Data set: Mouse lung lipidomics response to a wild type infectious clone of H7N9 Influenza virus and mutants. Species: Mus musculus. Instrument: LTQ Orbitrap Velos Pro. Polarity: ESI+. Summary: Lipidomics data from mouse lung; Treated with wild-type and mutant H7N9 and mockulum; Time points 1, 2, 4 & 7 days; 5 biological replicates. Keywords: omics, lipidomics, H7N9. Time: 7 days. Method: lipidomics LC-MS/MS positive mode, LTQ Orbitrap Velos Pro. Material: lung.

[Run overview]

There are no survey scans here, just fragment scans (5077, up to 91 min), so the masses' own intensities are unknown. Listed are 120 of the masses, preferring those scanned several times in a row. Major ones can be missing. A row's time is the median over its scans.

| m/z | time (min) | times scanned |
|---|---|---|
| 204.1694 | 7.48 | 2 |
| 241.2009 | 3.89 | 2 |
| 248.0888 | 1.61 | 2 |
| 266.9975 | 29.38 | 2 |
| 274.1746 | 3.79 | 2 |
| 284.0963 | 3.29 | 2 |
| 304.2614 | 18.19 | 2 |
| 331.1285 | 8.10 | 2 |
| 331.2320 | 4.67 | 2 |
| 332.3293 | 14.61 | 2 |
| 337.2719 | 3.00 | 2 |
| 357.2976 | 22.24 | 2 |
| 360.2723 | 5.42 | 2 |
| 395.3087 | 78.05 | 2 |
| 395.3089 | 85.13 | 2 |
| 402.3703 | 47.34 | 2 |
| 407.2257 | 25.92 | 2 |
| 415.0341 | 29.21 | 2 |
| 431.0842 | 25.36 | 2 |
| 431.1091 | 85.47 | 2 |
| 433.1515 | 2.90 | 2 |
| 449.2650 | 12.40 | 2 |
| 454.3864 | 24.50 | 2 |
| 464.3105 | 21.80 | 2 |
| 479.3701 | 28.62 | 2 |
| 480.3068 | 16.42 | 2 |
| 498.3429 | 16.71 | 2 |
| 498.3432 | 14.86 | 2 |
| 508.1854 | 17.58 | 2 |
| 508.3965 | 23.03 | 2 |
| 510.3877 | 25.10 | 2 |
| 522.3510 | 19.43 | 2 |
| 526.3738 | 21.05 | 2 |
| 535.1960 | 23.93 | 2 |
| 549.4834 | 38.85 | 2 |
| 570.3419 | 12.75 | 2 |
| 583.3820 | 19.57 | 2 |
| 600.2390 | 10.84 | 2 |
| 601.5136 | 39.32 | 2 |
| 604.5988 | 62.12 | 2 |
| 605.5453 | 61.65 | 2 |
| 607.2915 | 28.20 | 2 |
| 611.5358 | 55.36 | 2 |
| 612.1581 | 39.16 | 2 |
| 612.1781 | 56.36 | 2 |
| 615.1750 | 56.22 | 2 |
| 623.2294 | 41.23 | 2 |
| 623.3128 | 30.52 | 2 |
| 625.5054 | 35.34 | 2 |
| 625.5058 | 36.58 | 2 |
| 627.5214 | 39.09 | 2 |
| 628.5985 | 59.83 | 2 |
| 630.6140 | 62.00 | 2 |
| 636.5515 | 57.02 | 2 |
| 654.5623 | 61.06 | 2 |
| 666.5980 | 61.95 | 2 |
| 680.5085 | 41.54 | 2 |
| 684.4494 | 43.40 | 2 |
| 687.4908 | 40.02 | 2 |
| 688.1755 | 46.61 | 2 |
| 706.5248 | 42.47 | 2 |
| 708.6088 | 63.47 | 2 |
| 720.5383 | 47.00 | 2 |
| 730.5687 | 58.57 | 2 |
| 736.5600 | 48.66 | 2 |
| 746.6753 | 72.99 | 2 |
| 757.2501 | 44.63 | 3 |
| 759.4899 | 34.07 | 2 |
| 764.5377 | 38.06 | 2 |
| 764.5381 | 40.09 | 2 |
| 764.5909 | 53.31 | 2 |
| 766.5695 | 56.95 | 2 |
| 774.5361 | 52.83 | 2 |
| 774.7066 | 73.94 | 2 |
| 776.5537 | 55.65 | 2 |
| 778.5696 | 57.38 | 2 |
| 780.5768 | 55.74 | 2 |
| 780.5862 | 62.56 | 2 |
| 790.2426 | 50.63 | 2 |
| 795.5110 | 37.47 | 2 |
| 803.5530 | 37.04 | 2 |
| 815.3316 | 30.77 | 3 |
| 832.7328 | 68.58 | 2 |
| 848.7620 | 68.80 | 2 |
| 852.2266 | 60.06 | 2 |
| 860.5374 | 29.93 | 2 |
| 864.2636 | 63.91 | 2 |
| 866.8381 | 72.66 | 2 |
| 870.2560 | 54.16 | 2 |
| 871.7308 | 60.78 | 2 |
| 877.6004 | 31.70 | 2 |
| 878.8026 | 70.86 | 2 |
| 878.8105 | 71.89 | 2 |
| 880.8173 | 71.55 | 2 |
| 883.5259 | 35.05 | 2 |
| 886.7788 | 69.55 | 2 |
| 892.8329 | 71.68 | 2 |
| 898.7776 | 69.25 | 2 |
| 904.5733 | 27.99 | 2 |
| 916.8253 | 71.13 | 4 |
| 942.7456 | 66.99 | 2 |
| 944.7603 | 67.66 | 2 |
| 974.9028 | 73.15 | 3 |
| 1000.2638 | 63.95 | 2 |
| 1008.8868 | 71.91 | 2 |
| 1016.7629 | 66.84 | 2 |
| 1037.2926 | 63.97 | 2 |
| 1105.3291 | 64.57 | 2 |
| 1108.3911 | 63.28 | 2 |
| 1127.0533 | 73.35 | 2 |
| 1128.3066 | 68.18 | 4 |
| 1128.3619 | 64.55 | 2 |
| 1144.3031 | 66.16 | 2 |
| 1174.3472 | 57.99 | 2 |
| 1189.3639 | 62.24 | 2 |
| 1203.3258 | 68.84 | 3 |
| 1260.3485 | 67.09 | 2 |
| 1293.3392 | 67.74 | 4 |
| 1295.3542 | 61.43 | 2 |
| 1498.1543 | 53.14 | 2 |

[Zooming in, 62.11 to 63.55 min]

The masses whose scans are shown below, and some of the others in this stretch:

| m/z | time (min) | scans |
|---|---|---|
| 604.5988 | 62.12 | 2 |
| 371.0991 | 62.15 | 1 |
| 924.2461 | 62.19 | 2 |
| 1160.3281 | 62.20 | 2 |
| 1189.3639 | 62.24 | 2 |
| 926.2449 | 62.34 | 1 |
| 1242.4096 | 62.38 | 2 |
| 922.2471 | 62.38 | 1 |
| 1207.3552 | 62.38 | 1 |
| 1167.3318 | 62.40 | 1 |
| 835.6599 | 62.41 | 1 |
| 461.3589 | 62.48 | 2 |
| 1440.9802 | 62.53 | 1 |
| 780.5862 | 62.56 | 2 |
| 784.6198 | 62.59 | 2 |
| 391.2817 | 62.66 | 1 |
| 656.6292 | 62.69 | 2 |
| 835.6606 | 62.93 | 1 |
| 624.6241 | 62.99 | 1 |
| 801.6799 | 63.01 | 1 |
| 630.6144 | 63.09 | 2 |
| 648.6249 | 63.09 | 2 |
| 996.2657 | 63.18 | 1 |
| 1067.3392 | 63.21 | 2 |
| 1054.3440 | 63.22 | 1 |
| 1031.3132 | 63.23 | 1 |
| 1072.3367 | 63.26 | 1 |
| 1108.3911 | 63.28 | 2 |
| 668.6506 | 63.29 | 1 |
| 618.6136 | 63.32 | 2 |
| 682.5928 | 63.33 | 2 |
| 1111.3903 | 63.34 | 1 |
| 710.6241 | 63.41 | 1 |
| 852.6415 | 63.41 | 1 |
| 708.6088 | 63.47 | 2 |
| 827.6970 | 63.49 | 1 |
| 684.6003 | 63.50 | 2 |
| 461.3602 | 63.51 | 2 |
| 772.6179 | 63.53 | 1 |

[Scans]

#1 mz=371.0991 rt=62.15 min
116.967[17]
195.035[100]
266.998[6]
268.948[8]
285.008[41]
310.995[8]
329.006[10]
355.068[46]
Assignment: Reads as siloxane background ion.

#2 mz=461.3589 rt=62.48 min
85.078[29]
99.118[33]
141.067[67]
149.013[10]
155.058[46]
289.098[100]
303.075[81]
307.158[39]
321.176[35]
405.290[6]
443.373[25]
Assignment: Best ion formula, uncertain: C29H49O4+. This scan alone may not settle the call. Some main peaks are unassigned, so the spectrum may be mixed.

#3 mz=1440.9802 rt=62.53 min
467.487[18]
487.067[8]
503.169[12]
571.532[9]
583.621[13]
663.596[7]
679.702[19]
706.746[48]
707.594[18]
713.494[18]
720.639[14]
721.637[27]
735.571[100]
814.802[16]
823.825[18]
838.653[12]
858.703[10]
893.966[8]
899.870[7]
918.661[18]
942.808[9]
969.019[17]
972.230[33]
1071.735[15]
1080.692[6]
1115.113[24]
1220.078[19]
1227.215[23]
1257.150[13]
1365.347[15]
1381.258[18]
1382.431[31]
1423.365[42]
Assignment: Best ion formula, uncertain: C79H144NO17P2+. Some main peaks are unassigned, so the spectrum may be mixed.

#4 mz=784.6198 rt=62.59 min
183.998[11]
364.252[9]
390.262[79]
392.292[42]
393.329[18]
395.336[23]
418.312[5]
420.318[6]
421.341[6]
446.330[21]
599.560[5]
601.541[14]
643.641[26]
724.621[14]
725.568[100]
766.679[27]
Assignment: Ion formula C45H87NO7P+; adduct and structure open. This scan alone may not settle the call.
Peak assignments:
- 725.568: C42H80NO6P+•
- 601.541: C39H71NO3+•
- 421.341: C23H50O4P+
- 390.262: C23H36NO4+

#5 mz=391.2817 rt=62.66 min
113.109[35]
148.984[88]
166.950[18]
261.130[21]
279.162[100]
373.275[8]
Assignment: C24H39O4+; most likely C24H38O4 as [M+H]+. No structure assigned. Some main peaks are unassigned, so the spectrum may be mixed.

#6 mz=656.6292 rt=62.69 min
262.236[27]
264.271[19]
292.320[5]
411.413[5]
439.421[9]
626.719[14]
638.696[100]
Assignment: Ion formula C44H82NO2+; adduct and structure open. This scan alone may not settle the call. Some main peaks are unassigned, so the spectrum may be mixed.

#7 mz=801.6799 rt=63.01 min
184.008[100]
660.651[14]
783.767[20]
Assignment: Best ion formula, uncertain: C46H94N2O6P+. This scan alone may not settle the call.

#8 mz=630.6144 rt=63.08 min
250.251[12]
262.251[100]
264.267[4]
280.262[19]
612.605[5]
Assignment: Ion formula C42H80NO2+; adduct and structure open. Likely class: Fatty Acyls.
Peak assignments:
- 612.605: C42H78NO+
- 280.262: C18H34NO+
- 264.267: C18H34N+
- 262.251: C18H32N+
- 250.251: C17H32N+

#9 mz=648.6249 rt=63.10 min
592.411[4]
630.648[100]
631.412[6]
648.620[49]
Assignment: Ion formula C42H82NO3+; adduct and structure open. This scan alone may not settle the call. Some main peaks are unassigned, so the spectrum may be mixed.

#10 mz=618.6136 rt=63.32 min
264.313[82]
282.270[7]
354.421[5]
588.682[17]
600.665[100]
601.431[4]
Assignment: Ion formula C41H80NO2+; adduct and structure open. This scan alone may not settle the call. Some main peaks are unassigned, so the spectrum may be mixed.

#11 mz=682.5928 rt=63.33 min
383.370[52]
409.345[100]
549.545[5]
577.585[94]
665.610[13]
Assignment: Ion formula C41H80NO6+; adduct and structure open. This scan alone may not settle the call.

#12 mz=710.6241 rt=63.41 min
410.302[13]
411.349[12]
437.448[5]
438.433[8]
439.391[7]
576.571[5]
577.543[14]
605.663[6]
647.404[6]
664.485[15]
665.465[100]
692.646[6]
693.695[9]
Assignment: Best ion formula, uncertain: C43H84NO6+. Some main peaks are unassigned, so the spectrum may be mixed.

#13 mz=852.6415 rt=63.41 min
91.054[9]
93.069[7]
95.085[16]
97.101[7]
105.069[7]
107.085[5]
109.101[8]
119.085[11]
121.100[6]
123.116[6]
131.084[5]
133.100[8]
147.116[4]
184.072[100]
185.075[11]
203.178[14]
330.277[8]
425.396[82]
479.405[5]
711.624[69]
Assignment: Ion formula C49H91NO8P+; adduct and structure open.
Peak assignments:
- 711.624: C47H83O4+
- 425.396: C27H53O3+
- 330.277: C22H36NO+
- 203.178: C15H23+
- 184.072: C5H15NO4P+
- 147.116: C11H15+
- 133.100: C10H13+
- 131.084: C10H11+
- 123.116: C9H15+
- 121.100: C9H13+
- 119.085: C9H11+
- 109.101: C8H13+
- 107.085: C8H11+
- 105.069: C8H9+
- 97.101: C7H13+
- 95.085: C7H11+
- 93.069: C7H9+
- 91.054: C7H7+

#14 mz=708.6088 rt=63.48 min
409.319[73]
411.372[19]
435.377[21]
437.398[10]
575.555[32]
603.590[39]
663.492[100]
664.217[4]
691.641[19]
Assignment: Ion formula C43H82NO6+; adduct and structure open. This scan alone may not settle the call.

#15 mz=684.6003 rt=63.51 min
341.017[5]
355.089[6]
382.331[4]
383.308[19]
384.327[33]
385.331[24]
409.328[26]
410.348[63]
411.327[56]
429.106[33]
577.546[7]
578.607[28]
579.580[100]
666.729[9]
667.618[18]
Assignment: Reads as siloxane background ion. This scan alone may not settle the call.

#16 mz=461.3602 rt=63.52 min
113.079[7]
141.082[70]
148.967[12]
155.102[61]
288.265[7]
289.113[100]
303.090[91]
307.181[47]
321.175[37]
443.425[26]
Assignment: Best ion formula, uncertain: C29H49O4+. This scan alone may not settle the call. Some main peaks are unassigned, so the spectrum may be mixed.

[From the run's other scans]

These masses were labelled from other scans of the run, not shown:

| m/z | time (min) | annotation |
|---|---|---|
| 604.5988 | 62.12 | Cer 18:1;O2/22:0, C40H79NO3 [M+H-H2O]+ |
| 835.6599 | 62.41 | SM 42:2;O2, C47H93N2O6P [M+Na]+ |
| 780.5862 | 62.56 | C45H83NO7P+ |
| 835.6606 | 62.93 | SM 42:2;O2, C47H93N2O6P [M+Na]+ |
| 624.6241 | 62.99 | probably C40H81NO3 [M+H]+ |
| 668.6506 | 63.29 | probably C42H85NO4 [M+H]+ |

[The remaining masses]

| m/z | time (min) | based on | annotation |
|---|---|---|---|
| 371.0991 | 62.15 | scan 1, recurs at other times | probably a siloxane background ion (perhaps background, or a peak's tail) |
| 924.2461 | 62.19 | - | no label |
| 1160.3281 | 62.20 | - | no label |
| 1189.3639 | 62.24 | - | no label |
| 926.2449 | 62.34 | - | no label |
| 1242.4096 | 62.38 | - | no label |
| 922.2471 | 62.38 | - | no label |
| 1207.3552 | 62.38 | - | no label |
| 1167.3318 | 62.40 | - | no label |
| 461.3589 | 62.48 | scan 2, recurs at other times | tentatively C29H49O4+ (the spectrum may be mixed) (perhaps background, or a peak's tail) |
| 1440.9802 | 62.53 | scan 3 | tentatively C79H144NO17P2+ (the spectrum may be mixed) |
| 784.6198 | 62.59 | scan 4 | probably C45H87NO7P+ |
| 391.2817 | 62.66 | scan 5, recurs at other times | probably C24H38O4 [M+H]+ (the spectrum may be mixed) (perhaps background, or a peak's tail) |
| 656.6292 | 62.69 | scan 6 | probably C44H82NO2+ (the spectrum may be mixed) |
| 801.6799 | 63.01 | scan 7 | tentatively C46H94N2O6P+ |
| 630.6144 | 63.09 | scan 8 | C42H80NO2+ |
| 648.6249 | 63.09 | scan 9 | probably C42H82NO3+ (the spectrum may be mixed) |
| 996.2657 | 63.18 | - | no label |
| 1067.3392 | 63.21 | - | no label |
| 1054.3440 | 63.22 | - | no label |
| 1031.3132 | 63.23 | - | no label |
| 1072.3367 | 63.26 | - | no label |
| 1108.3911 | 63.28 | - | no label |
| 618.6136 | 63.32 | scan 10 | probably C41H80NO2+ (the spectrum may be mixed) |
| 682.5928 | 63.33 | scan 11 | probably C41H80NO6+ |
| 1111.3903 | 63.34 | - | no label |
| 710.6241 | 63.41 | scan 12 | tentatively C43H84NO6+ (the spectrum may be mixed) |
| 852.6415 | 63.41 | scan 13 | C49H91NO8P+ |
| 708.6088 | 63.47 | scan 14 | probably C43H82NO6+ |
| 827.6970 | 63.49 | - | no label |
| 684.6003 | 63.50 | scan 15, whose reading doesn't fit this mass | no label |
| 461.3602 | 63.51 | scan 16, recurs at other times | tentatively C29H49O4+ (the spectrum may be mixed) (perhaps background, or a peak's tail) |
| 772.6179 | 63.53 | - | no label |